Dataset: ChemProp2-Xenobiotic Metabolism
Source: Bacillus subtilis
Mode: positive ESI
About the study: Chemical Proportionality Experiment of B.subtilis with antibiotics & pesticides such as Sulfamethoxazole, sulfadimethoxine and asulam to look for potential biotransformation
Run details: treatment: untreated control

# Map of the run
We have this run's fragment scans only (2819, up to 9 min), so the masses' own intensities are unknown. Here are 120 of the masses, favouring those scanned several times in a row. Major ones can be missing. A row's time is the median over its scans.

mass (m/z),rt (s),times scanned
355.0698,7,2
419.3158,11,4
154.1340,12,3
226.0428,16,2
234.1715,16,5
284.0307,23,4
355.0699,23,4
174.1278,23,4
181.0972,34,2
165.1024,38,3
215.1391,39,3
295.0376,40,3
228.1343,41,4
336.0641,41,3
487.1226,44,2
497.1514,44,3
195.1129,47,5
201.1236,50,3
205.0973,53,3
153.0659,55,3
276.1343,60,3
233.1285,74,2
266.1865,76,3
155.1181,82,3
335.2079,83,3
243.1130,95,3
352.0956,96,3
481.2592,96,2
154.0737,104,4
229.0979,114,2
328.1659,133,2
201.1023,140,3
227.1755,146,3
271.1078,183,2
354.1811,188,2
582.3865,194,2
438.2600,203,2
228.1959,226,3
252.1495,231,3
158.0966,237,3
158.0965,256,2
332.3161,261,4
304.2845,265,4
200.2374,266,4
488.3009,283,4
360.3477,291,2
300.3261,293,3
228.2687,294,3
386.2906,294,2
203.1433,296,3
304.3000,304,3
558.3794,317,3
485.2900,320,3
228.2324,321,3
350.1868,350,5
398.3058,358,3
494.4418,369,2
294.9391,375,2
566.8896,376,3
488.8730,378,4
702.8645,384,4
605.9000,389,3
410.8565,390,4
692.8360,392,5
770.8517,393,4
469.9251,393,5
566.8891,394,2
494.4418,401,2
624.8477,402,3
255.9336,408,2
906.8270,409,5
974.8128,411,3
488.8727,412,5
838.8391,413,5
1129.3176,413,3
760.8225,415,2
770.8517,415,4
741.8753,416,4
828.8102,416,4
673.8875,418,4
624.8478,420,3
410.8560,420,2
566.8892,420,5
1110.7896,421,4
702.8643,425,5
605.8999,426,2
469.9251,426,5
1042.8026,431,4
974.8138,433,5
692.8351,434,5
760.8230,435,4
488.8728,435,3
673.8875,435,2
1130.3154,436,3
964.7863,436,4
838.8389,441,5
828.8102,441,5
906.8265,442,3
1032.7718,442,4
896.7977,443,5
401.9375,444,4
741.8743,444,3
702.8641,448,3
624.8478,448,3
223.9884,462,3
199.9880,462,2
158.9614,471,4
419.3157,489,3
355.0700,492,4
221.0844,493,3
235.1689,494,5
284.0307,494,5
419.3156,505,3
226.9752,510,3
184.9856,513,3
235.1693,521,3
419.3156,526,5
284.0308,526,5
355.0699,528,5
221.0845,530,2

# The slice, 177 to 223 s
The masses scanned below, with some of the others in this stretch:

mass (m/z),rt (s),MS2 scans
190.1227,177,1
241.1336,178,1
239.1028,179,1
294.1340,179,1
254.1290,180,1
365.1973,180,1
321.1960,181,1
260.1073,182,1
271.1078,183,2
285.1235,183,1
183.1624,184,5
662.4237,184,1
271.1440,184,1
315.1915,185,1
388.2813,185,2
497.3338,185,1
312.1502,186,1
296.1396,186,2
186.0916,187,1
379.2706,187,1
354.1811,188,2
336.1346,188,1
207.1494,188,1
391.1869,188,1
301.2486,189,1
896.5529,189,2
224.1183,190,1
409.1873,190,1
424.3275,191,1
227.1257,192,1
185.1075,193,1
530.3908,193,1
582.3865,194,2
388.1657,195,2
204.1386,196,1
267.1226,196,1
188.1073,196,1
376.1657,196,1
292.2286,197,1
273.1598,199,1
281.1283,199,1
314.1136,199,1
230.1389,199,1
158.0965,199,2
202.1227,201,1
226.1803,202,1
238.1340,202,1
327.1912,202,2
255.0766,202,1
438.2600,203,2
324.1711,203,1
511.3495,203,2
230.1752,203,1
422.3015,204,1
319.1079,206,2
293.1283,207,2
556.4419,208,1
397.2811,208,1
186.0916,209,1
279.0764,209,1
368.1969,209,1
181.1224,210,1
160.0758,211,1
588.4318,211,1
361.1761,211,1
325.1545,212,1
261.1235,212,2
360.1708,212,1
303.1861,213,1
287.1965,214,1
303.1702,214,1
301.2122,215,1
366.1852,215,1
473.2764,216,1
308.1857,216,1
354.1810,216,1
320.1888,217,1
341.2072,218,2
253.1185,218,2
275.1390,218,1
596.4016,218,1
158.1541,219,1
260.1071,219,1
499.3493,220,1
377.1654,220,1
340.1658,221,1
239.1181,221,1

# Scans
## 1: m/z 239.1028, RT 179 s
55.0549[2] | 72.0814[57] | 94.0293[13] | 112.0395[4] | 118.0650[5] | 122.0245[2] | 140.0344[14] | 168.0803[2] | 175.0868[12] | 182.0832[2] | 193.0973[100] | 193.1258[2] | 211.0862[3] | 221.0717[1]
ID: C11H15N2O4+; most likely C11H14N2O4 as [M+H]+. No structure assigned. Confidence 1.00. Class: Carboxylic acids and derivatives.
Assigned peaks: m/z 193.0973 C10H13N2O2+ loss of CH2O2 | m/z 175.0868 C10H11N2O+ loss of CH2O2 + H2O | m/z 140.0344 C6H6NO3+ loss of C5H9NO | m/z 118.0650 C8H8N+ | m/z 94.0293 C5H4NO+ | m/z 72.0814 C4H10N+
Chance of each structure for C11H14N2O4 [M+H]+: 0.08 CC(C)C(NC(=O)c1cccc(=O)[nH]1)C(=O)O | 0.05 CC(C)C(NC(=O)c1ccc[nH]c1=O)C(=O)O | 0.87 something else

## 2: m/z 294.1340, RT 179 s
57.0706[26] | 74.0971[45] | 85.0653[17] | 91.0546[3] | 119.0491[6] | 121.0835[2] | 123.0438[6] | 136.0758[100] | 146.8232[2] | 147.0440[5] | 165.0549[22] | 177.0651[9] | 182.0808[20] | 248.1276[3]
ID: C15H20NO5+; most likely C15H19NO5 as [M+H]+. No structure assigned. Confidence 0.98. Class: Carboxylic acids and derivatives.
Assigned peaks: m/z 182.0808 C9H12NO3+ | m/z 165.0549 C9H9O3+ | m/z 147.0440 C9H7O2+ | m/z 136.0758 C8H10NO+ | m/z 123.0438 C7H7O2+ | m/z 119.0491 C8H7O+ | m/z 85.0653 C5H9O+ | m/z 74.0971 C4H12N+ | m/z 57.0706 C4H9+

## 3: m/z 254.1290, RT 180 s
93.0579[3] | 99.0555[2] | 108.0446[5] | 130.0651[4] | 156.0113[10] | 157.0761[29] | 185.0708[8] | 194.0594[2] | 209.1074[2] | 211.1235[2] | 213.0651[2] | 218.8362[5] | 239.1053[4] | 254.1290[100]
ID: C15H16N3O+; most likely C15H15N3O as [M+H]+. No structure assigned. Confidence 0.96.
Assigned peaks: m/z 254.1290 C15H16N3O+ (precursor) | m/z 239.1053 C14H13N3O+• | m/z 211.1235 C14H15N2+ loss of HNCO | m/z 209.1074 C14H13N2+ loss of CH3NO | m/z 185.0708 C11H9N2O+ loss of C4H7N | m/z 157.0761 C10H9N2+ loss of C5H7NO | m/z 130.0651 C9H8N+ | m/z 108.0446 C6H6NO+ | m/z 99.0555 C4H7N2O+
Chance of each structure for C15H15N3O [M+H]+: 0.44 CC(C)c1nc(O)c(C=C2C=Nc3ccccc32)[nH]1 | 0.56 something else

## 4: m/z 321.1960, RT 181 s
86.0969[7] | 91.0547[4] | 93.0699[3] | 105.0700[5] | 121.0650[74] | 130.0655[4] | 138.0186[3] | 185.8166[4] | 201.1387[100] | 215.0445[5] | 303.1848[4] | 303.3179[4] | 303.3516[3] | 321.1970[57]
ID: Composition C21H25N2O+; not identified further. Confidence 0.99.
Assigned peaks: m/z 321.1970 C21H25N2O+ (precursor) | m/z 201.1387 C13H17N2+ | m/z 130.0655 C9H8N+ | m/z 121.0650 C8H9O+ | m/z 105.0700 C8H9+ | m/z 86.0969 C5H12N+

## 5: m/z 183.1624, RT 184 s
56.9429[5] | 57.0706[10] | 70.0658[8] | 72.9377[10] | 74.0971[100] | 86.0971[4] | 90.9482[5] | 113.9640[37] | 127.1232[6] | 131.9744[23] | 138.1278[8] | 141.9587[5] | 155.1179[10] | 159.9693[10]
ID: Fragments with one fitting formula: 138.1278 C9H16N+, 127.1232 C7H15N2+.

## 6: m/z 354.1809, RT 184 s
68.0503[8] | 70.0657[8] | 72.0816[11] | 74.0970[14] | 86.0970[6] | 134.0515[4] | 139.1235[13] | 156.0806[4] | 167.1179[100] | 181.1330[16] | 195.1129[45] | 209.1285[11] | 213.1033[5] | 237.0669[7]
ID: Tentative composition C20H24N3O3+. Confidence 0.69.
Assigned peaks: m/z 237.0669 C14H9N2O2+ | m/z 213.1033 C13H13N2O+ | m/z 209.1285 C11H17N2O2+ | m/z 195.1129 C10H15N2O2+ | m/z 181.1330 C10H17N2O+ | m/z 167.1179 C9H15N2O+ | m/z 156.0806 C11H10N+ | m/z 139.1235 C8H15N2+ | m/z 86.0970 C5H12N+ | m/z 74.0970 C4H12N+ | m/z 72.0816 C4H10N+ | m/z 70.0657 C4H8N+ | m/z 68.0503 C4H6N+

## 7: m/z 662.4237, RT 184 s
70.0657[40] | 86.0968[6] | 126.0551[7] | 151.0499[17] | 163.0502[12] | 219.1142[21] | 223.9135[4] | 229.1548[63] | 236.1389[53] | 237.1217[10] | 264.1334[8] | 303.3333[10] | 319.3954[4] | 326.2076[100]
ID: Fragments with one fitting formula: 163.0502 C8H7N2O2+, 126.0551 C6H8NO2+, 86.0968 C5H12N+, 70.0657 C4H8N+. Possible markers: 70.0657 (proline immonium).

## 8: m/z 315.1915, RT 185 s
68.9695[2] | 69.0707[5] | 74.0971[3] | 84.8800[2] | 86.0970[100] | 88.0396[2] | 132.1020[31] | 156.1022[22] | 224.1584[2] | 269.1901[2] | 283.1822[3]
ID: C15H27N2O5+; most likely C15H26N2O5 as [M+H]+. No structure assigned. Confidence 0.98. Class: Carboxylic acids and derivatives.
Assigned peaks: m/z 156.1022 C8H14NO2+ | m/z 132.1020 C6H14NO2+ | m/z 86.0970 C5H12N+ | m/z 69.0707 C5H9+

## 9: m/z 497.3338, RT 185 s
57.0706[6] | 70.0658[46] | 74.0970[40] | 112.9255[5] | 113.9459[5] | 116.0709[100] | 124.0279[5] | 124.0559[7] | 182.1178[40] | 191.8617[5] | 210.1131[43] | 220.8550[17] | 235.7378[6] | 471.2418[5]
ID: Fragments with one fitting formula: 116.0709 C5H10NO2+, 74.0970 C4H12N+.

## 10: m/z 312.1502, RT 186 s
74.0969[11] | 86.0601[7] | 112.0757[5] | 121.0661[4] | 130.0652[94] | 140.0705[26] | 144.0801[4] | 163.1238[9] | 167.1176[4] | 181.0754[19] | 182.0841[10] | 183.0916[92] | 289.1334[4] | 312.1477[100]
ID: Fragments with one fitting formula: 163.1238 C10H15N2+, 130.0652 C9H8N+, 112.0757 C6H10NO+, 86.0601 C4H8NO+, 74.0969 C4H12N+. Possible markers: 130.0652 (indole methylene). Tentative formulas, best first: C21H18N3+, score 0.13.

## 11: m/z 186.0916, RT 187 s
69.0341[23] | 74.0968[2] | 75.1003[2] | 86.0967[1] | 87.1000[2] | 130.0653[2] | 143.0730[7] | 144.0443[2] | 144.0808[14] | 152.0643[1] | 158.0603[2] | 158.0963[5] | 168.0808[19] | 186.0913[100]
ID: C12H12NO+; most likely C12H11NO as [M+H]+. No structure assigned. Confidence 0.86.
Assigned peaks: m/z 186.0913 C12H12NO+ (precursor) | m/z 168.0808 C12H10N+ loss of H2O | m/z 158.0963 C11H12N+ loss of CO | m/z 158.0603 C10H8NO+ loss of C2H4 | m/z 144.0808 C10H10N+ loss of C2H2O | m/z 144.0443 C9H6NO+ loss of C3H6 | m/z 143.0730 C10H9N+• | m/z 130.0653 C9H8N+ loss of C3H4O | m/z 69.0341 C4H5O+
Chance of each structure for C12H11NO [M+H]+: 0.05 N-(2-ethynylphenyl)but-2-enamide, C#Cc1ccccc1NC(=O)C=CC | 0.05 1-(1H-indol-3-yl)but-2-en-1-one, CC=CC(=O)c1c[nH]c2ccccc12 | 0.90 something else

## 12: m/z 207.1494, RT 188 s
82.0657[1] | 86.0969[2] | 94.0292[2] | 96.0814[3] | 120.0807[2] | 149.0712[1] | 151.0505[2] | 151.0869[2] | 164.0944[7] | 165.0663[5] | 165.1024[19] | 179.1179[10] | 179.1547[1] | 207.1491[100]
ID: C12H19N2O+; most likely C12H18N2O as [M+H]+. No structure assigned. Confidence 0.72.
Assigned peaks: m/z 207.1491 C12H19N2O+ (precursor) | m/z 179.1179 C10H15N2O+ loss of C2H4 | m/z 165.1024 C9H13N2O+ loss of C3H6 | m/z 164.0944 C9H12N2O+• | m/z 151.0869 C8H11N2O+ loss of C4H8 | m/z 149.0712 C8H9N2O+ loss of C4H10 | m/z 120.0807 C8H10N+ loss of C4H9NO | m/z 96.0814 C6H10N+ | m/z 94.0292 C5H4NO+ | m/z 86.0969 C5H12N+ | m/z 82.0657 C5H8N+
Chance of each structure: 0.09 6-[(E)-but-2-en-2-yl]-3-(2-methylpropyl)-1H-pyrazin-2-one, CC=C(C)c1cnc(CC(C)C)c(=O)[nH]1 as [M+H]+ | 0.04 Aspergillic acid, CCC(C)c1cnc(CC(C)C)c(=O)n1O as [M+H-H2O]+ | 0.87 something else

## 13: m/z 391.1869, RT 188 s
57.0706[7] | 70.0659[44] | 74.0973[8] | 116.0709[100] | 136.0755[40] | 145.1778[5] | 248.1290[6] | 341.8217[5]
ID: C20H27N2O6+; most likely C20H26N2O6 as [M+H]+. No structure assigned. Confidence 0.99. Class: Carboxylic acids and derivatives.
Assigned peaks: m/z 248.1290 C14H18NO3+ | m/z 136.0755 C8H10NO+ | m/z 116.0709 C5H10NO2+ | m/z 74.0973 C4H12N+ | m/z 70.0659 C4H8N+ | m/z 57.0706 C4H9+
Chance of each structure for C20H26N2O6 [M+H]+: 0.14 CC(C)CC(=O)C(=O)NC(Cc1ccc(O)cc1)C(=O)N1CCCC1C(=O)O (in silico) | 0.07 CCC(C)C(=O)C(=O)NC(Cc1ccc(O)cc1)C(=O)N1CCCC1C(=O)O (in silico) | 0.79 something else

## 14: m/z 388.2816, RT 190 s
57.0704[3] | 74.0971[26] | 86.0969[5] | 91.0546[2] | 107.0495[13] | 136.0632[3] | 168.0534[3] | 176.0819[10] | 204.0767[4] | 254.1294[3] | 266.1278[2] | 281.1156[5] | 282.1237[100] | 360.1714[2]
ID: Fragments with one fitting formula: 107.0495 C7H7O+, 86.0969 C5H12N+.

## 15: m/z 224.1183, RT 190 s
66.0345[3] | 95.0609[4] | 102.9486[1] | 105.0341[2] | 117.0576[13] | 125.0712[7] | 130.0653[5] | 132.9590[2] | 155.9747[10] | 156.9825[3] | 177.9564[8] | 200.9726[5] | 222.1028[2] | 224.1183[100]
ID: Composition C14H14N3+; not identified further.

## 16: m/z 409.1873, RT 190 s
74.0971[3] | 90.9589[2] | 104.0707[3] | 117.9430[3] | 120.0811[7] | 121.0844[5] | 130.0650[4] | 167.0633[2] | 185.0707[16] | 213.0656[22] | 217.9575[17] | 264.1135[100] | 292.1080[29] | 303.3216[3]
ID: C22H25N4O4+; most likely C22H24N4O4 as [M+H]+. No structure assigned. Confidence 0.97. Class: Carboxylic acids and derivatives.
Assigned peaks: m/z 292.1080 C17H14N3O2+ | m/z 264.1135 C16H14N3O+ | m/z 213.0656 C12H9N2O2+ | m/z 185.0707 C11H9N2O+ | m/z 120.0811 C8H10N+

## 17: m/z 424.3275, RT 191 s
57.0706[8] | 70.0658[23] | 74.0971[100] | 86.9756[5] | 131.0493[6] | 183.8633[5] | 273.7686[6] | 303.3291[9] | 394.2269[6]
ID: Tentative composition C21H46NO7+. This ion alone may not settle the call. Confidence 0.73.
Assigned peaks: m/z 131.0493 C9H7O+ | m/z 74.0971 C4H12N+ | m/z 70.0658 C4H8N+ | m/z 57.0706 C4H9+

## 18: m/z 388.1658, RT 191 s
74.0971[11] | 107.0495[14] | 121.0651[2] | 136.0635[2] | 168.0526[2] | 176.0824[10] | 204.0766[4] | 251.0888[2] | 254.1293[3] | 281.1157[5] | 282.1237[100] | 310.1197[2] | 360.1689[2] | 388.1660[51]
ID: Tentative composition C23H22N3O3+. Confidence 0.83.
Assigned peaks: m/z 388.1660 C23H22N3O3+ (precursor) | m/z 282.1237 C16H16N3O2+ | m/z 204.0766 C10H10N3O2+ | m/z 176.0824 C9H10N3O+ | m/z 107.0495 C7H7O+ | m/z 74.0971 C4H12N+

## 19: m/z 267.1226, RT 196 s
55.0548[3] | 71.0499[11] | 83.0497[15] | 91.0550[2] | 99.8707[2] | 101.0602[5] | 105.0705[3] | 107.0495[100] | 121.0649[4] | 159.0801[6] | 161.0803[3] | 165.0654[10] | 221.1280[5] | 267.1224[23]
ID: Composition C14H19O5+; not identified further. Confidence 0.99.
Assigned peaks: m/z 267.1224 C14H19O5+ (precursor) | m/z 159.0801 C11H11O+ | m/z 121.0649 C8H9O+ | m/z 107.0495 C7H7O+ | m/z 101.0602 C5H9O2+ | m/z 83.0497 C5H7O+ | m/z 71.0499 C4H7O+

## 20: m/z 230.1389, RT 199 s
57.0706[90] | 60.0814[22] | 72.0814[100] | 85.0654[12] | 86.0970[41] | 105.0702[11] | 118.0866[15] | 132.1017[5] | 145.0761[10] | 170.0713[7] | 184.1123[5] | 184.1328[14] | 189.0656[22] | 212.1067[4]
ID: C11H20NO4+; most likely C11H19NO4 as [M+H]+. No structure assigned. Confidence 0.99. Class: Carboxylic acids and derivatives.
Assigned peaks: m/z 184.1328 C10H18NO2+ loss of CH2O2 | m/z 132.1017 C6H14NO2+ loss of C5H6O2 | m/z 118.0866 C5H12NO2+ | m/z 105.0702 C8H9+ | m/z 86.0970 C5H12N+ | m/z 85.0654 C5H9O+ | m/z 72.0814 C4H10N+ | m/z 60.0814 C3H10N+ | m/z 57.0706 C4H9+
Chance of each structure for C11H19NO4 [M+H]+: 0.13 CCC(C)C(=O)C(=O)NC(C(=O)O)C(C)C (in silico) | 0.06 3-methyl-2-[(4-methyl-2-oxopentanoyl)amino]butanoic acid, CC(C)CC(=O)C(=O)NC(C(=O)O)C(C)C (in silico) | 0.81 something else

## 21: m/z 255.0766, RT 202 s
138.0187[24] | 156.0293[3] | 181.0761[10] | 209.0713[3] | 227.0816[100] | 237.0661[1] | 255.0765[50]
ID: C14H11N2O3+; most likely C14H10N2O3 as [M+H]+. No structure assigned. Confidence 0.95.
Assigned peaks: m/z 255.0765 C14H11N2O3+ (precursor) | m/z 227.0816 C13H11N2O2+ loss of CO | m/z 181.0761 C12H9N2+ loss of C2H2O3 | m/z 138.0187 C6H4NO3+

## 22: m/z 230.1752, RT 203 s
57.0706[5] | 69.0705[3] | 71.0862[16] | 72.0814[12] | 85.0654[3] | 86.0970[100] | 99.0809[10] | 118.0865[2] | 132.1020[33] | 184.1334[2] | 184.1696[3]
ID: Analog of Leu-C7:0 (CCCCCCC(=O)NC(CC(C)C)C(=O)O); mass difference -14.0157, -CH2. Formula C12H23NO3, [M+H]+. Reads as one CH2 fewer (demethylated form or lower homolog).
Assigned peaks: m/z 184.1696 C11H22NO+ loss of CH2O2 | m/z 132.1020 C6H14NO2+ loss of C6H10O | m/z 118.0865 C5H12NO2+ | m/z 99.0809 C6H11O+ | m/z 86.0970 C5H12N+ | m/z 72.0814 C4H10N+ | m/z 71.0862 C5H11+ | m/z 69.0705 C5H9+ | m/z 57.0706 C4H9+

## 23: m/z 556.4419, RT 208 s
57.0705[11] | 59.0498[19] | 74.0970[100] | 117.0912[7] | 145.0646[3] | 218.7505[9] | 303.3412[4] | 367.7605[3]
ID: Fragments with one fitting formula: 117.0912 C6H13O2+, 74.0970 C4H12N+.

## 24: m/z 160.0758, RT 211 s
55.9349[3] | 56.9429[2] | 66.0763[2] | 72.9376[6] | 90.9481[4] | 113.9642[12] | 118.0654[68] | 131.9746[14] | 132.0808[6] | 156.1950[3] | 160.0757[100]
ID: C10H10NO+; most likely C10H9NO as [M+H]+. No structure assigned. Confidence 0.96. Class: Indoles and derivatives.
Assigned peaks: m/z 160.0757 C10H10NO+ (precursor) | m/z 132.0808 C9H10N+ loss of CO | m/z 118.0654 C8H8N+ loss of C2H2O
Chance of each structure for C10H9NO [M+H]+: 0.15 3-Acetylindole, CC(=O)c1c[nH]c2ccccc12 | 0.07 Indole-3-acetaldehyde, O=CCc1c[nH]c2ccccc12 | 0.78 something else

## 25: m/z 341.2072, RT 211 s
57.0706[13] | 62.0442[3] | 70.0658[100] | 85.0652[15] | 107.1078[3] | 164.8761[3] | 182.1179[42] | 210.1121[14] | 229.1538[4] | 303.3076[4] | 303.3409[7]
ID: C17H29N2O5+; most likely C17H28N2O5 as [M+H]+. No structure assigned. Confidence 0.97.
Assigned peaks: m/z 210.1121 C11H16NO3+ | m/z 182.1179 C10H16NO2+ | m/z 85.0652 C5H9O+ | m/z 70.0658 C4H8N+ | m/z 57.0706 C4H9+

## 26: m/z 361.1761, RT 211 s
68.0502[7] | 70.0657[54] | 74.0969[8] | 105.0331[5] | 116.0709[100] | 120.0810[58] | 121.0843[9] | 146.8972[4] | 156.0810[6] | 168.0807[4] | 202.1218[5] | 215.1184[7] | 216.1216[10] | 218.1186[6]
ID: C19H25N2O5+; most likely C19H24N2O5 as [M+H]+. No structure assigned. Confidence 0.91. Class: Carboxylic acids and derivatives.
Assigned peaks: m/z 218.1186 C13H16NO2+ | m/z 215.1184 C13H15N2O+ | m/z 156.0810 C11H10N+ | m/z 120.0810 C8H10N+ | m/z 116.0709 C5H10NO2+ | m/z 105.0331 C7H5O+ | m/z 74.0969 C4H12N+ | m/z 70.0657 C4H8N+ | m/z 68.0502 C4H6N+

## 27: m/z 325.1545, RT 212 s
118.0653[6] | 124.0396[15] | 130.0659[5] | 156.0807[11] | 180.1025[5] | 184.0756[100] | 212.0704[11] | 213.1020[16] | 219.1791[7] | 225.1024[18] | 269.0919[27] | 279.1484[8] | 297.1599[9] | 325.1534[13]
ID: Formula C19H20N2O3 ([M+H]+), rings plus double bonds: 11. No structure assigned.
Assigned peaks: m/z 325.1534 C19H21N2O3+ (precursor) | m/z 297.1599 C18H21N2O2+ loss of CO | m/z 269.0919 C15H13N2O3+ loss of C4H8 | m/z 225.1024 C14H13N2O+ | m/z 213.1020 C13H13N2O+ | m/z 212.0704 C13H10NO2+ | m/z 184.0756 C12H10NO+ | m/z 180.1025 C10H14NO2+ | m/z 156.0807 C11H10N+ | m/z 130.0659 C9H8N+ | m/z 124.0396 C6H6NO2+ | m/z 118.0653 C8H8N+

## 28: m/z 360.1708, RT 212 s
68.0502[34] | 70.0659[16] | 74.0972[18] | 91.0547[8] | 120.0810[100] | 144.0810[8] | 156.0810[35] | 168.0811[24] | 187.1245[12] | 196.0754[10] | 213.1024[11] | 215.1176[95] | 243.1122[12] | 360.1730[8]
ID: C22H22N3O2+; most likely C22H21N3O2 as [M+H]+. No structure assigned. Confidence 0.96.
Assigned peaks: m/z 360.1730 C22H22N3O2+ (precursor) | m/z 215.1176 C13H15N2O+ | m/z 213.1024 C13H13N2O+ | m/z 196.0754 C13H10NO+ | m/z 168.0811 C12H10N+ | m/z 156.0810 C11H10N+ | m/z 144.0810 C10H10N+ | m/z 120.0810 C8H10N+ | m/z 91.0547 C7H7+ | m/z 74.0972 C4H12N+ | m/z 70.0659 C4H8N+ | m/z 68.0502 C4H6N+

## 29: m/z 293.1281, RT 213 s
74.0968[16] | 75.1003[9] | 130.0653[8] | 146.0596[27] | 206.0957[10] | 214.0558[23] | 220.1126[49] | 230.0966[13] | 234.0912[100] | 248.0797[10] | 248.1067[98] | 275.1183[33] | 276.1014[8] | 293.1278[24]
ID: C18H17N2O2+; most likely C18H16N2O2 as [M+H]+. No structure assigned. Confidence 0.80.
Assigned peaks: m/z 293.1278 C18H17N2O2+ (precursor) | m/z 275.1183 C18H15N2O+ loss of H2O | m/z 248.1067 C17H14NO+ loss of CH3NO | m/z 234.0912 C16H12NO+ loss of C2H5NO | m/z 230.0966 C17H12N+ loss of CH5NO2 | m/z 220.1126 C16H14N+ loss of C2H3NO2 | m/z 146.0596 C9H8NO+ | m/z 130.0653 C9H8N+

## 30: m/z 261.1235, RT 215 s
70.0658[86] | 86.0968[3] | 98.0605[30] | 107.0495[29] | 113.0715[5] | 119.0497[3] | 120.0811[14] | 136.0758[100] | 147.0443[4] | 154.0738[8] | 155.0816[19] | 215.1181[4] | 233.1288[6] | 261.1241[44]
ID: [M+H]+, C14H16N2O3, c1cc(CC2N=C(O)C3CCCN3C2=O)ccc1O, cyclo(tyrosyl-prolyl) [level 2].
Assigned peaks: m/z 261.1241 C14H17N2O3+ (precursor) | m/z 233.1288 C13H17N2O2+ loss of CO | m/z 155.0816 C7H11N2O2+ from *C1N=C(O)C2CCCN2C1=O | m/z 147.0443 C9H7O2+ | m/z 136.0758 C8H10NO+ tyrosine immonium | m/z 119.0497 C8H7O+ | m/z 113.0715 C5H9N2O+ | m/z 107.0495 C7H7O+ hydroxybenzyl | m/z 98.0605 C5H8NO+ | m/z 70.0658 C4H8N+ pyrrolinium (proline/pyrrolidine immonium)

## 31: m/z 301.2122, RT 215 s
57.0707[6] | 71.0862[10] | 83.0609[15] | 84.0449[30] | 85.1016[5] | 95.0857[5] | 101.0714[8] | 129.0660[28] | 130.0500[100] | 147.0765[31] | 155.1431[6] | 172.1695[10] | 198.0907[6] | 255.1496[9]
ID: Putatively Gln-C10:0 (C15H28N2O4, [M+H]+): CCCCCCCCCC(=O)NC(CCC(N)=O)C(=O)O.
Assigned peaks: m/z 172.1695 C10H22NO+ from *NC(=O)CCCCCCCCC | m/z 155.1431 C10H19O+ from *C(=O)CCCCCCCCC | m/z 147.0765 C5H11N2O3+ from *NC(CCC(N)=O)C(=O)O | m/z 130.0500 C5H8NO3+ from *C(CCC(N)=O)C(=O)O | m/z 129.0660 C5H9N2O2+ | m/z 101.0714 C4H9N2O+ | m/z 95.0857 C7H11+ | m/z 85.1016 C6H13+ from *CCCCCC | m/z 84.0449 C4H6NO+ | m/z 83.0609 C4H7N2+ | m/z 71.0862 C5H11+ from *CCCCC | m/z 57.0707 C4H9+ from *CCCC

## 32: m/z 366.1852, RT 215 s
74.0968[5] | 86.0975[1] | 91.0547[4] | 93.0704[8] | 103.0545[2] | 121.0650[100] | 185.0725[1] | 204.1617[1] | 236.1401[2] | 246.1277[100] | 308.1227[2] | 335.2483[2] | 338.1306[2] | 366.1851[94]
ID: Tentative composition C26H24NO+. Confidence 0.57.
Assigned peaks: m/z 366.1851 C26H24NO+ (precursor) | m/z 246.1277 C18H16N+ | m/z 121.0650 C8H9O+ | m/z 93.0704 C7H9+ | m/z 91.0547 C7H7+ | m/z 74.0968 C4H12N+

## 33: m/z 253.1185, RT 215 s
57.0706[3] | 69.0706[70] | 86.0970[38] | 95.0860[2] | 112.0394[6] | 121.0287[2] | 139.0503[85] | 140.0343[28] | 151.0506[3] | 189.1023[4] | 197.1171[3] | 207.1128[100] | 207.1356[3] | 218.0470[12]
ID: C12H17N2O4+; most likely C12H16N2O4 as [M+H]+. No structure assigned. Confidence 0.99. Class: Carboxylic acids and derivatives.
Assigned peaks: m/z 207.1128 C11H15N2O2+ loss of CH2O2 | m/z 189.1023 C11H13N2O+ loss of CH2O2 + H2O | m/z 140.0343 C6H6NO3+ | m/z 139.0503 C6H7N2O2+ | m/z 112.0394 C5H6NO2+ | m/z 86.0970 C5H12N+ | m/z 69.0706 C5H9+
Chance of each structure for C12H16N2O4 [M+H]+: 0.44 CCC(C)C(NC(=O)c1ncccc1O)C(=O)O | 0.04 CCC(C)C(NC(=O)c1ccc[nH]c1=O)C(=O)O | 0.52 something else

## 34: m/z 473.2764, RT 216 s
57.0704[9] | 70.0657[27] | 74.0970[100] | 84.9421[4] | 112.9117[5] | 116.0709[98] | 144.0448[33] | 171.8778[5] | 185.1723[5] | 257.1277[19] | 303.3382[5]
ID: Fragments with one fitting formula: 116.0709 C5H10NO2+, 74.0970 C4H12N+, 57.0704 C4H9+.

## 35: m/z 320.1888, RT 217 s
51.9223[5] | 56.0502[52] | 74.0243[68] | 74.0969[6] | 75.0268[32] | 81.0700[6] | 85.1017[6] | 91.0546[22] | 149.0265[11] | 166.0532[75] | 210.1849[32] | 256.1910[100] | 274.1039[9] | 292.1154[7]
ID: C15H30NO4S+; most likely C15H29NO4S as [M+H]+. No structure assigned. Confidence 0.95. Class: Carboxylic acids and derivatives.
Assigned peaks: m/z 256.1910 C14H26NO3+ loss of CH4OS | m/z 210.1849 C13H24NO+ | m/z 166.0532 C5H12NO3S+ | m/z 149.0265 C5H9O3S+ | m/z 91.0546 C7H7+ | m/z 85.1017 C6H13+ | m/z 81.0700 C6H9+ | m/z 74.0969 C4H12N+ | m/z 74.0243 C2H4NO2+ | m/z 56.0502 C3H6N+
Chance of each structure for C15H29NO4S [M+H]+: 0.12 2-(decanoylamino)-4-methylsulfinylbutanoic acid, CCCCCCCCCC(=O)NC(CCS(C)=O)C(=O)O (in silico) | 0.88 something else

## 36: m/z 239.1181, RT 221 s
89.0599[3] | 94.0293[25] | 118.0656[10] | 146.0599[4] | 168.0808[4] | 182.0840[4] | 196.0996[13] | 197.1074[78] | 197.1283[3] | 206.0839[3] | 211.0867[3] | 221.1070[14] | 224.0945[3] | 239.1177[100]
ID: Composition C15H15N2O+; not identified further. Confidence 1.00.
Assigned peaks: m/z 239.1177 C15H15N2O+ (precursor) | m/z 221.1070 C15H13N2+ loss of H2O | m/z 211.0867 C13H11N2O+ loss of C2H4 | m/z 197.1074 C13H13N2+ loss of C2H2O | m/z 196.0996 C13H12N2+• | m/z 168.0808 C12H10N+ loss of C3H5NO | m/z 146.0599 C9H8NO+ loss of C6H7N | m/z 118.0656 C8H8N+ | m/z 94.0293 C5H4NO+

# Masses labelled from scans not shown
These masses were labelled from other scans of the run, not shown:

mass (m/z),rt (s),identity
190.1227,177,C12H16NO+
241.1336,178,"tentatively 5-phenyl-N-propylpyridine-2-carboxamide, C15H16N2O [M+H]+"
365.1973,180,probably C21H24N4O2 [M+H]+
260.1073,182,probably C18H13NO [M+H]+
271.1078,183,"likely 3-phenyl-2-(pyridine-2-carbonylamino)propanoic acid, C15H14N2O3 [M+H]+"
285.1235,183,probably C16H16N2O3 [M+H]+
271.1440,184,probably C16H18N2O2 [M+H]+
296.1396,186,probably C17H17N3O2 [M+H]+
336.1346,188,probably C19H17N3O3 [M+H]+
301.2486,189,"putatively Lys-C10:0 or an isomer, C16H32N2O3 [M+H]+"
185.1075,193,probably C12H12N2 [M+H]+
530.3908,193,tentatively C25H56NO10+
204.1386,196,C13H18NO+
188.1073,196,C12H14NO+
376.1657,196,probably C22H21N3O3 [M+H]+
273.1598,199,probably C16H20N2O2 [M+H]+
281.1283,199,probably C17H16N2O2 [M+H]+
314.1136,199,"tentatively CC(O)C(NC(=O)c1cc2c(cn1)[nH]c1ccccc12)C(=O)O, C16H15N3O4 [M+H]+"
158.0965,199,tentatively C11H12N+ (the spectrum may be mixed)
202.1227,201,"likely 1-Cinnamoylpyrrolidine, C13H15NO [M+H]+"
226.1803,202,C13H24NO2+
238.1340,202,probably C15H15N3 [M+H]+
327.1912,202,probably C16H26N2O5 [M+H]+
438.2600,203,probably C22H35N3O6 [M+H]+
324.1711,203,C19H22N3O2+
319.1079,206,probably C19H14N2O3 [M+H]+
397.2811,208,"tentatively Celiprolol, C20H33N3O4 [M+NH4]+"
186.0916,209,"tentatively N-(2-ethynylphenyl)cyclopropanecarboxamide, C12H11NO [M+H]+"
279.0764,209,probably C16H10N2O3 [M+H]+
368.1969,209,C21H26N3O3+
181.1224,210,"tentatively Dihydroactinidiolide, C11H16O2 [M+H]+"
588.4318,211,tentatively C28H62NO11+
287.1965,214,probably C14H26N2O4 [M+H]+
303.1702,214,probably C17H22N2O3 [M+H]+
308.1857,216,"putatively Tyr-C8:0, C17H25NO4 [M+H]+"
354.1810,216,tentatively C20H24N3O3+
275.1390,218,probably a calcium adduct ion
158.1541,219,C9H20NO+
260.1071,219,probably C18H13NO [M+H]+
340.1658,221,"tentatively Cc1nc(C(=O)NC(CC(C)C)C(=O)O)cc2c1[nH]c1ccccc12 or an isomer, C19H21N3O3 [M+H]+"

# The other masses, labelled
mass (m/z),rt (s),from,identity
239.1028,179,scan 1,probably C11H14N2O4 [M+H]+
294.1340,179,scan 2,probably C15H19NO5 [M+H]+
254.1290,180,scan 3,probably C15H15N3O [M+H]+
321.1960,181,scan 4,C21H25N2O+
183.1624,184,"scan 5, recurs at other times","unlabelled (perhaps background, or a peak's tail)"
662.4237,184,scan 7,unlabelled
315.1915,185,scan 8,probably C15H26N2O5 [M+H]+
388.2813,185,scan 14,unlabelled
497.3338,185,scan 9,unlabelled
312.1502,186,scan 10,unlabelled
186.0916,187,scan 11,probably C12H11NO [M+H]+
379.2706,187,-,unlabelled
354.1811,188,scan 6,tentatively C20H24N3O3+
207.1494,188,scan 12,probably C12H18N2O [M+H]+
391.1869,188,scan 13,probably C20H26N2O6 [M+H]+
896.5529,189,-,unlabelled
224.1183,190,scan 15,probably C14H14N3+
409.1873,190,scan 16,probably C22H24N4O4 [M+H]+
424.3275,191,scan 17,tentatively C21H46NO7+
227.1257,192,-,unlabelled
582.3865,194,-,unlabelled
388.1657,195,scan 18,tentatively C23H22N3O3+
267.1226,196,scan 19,C14H19O5+
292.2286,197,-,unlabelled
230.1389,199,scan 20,probably C11H19NO4 [M+H]+
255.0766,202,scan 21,probably C14H10N2O3 [M+H]+
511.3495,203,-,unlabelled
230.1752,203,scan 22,probably C12H23NO3 [M+H]+
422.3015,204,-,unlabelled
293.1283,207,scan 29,probably C18H16N2O2 [M+H]+
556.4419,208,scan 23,unlabelled
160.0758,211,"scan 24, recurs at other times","probably C10H9NO [M+H]+ (perhaps background, or a peak's tail)"
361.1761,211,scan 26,probably C19H24N2O5 [M+H]+
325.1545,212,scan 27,probably C19H20N2O3 [M+H]+
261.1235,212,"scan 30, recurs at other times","putatively cyclo(tyrosyl-prolyl), C14H16N2O3 [M+H]+ (perhaps background, or a peak's tail)"
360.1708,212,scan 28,probably C22H21N3O2 [M+H]+
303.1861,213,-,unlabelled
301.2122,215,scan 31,"putatively Gln-C10:0, C15H28N2O4 [M+H]+"
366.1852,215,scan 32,tentatively C26H24NO+
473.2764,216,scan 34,unlabelled
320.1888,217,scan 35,probably C15H29NO4S [M+H]+
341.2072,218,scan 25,probably C17H28N2O5 [M+H]+
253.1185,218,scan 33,probably C12H16N2O4 [M+H]+
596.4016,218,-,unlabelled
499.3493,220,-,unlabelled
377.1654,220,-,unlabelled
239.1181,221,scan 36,C15H15N2O+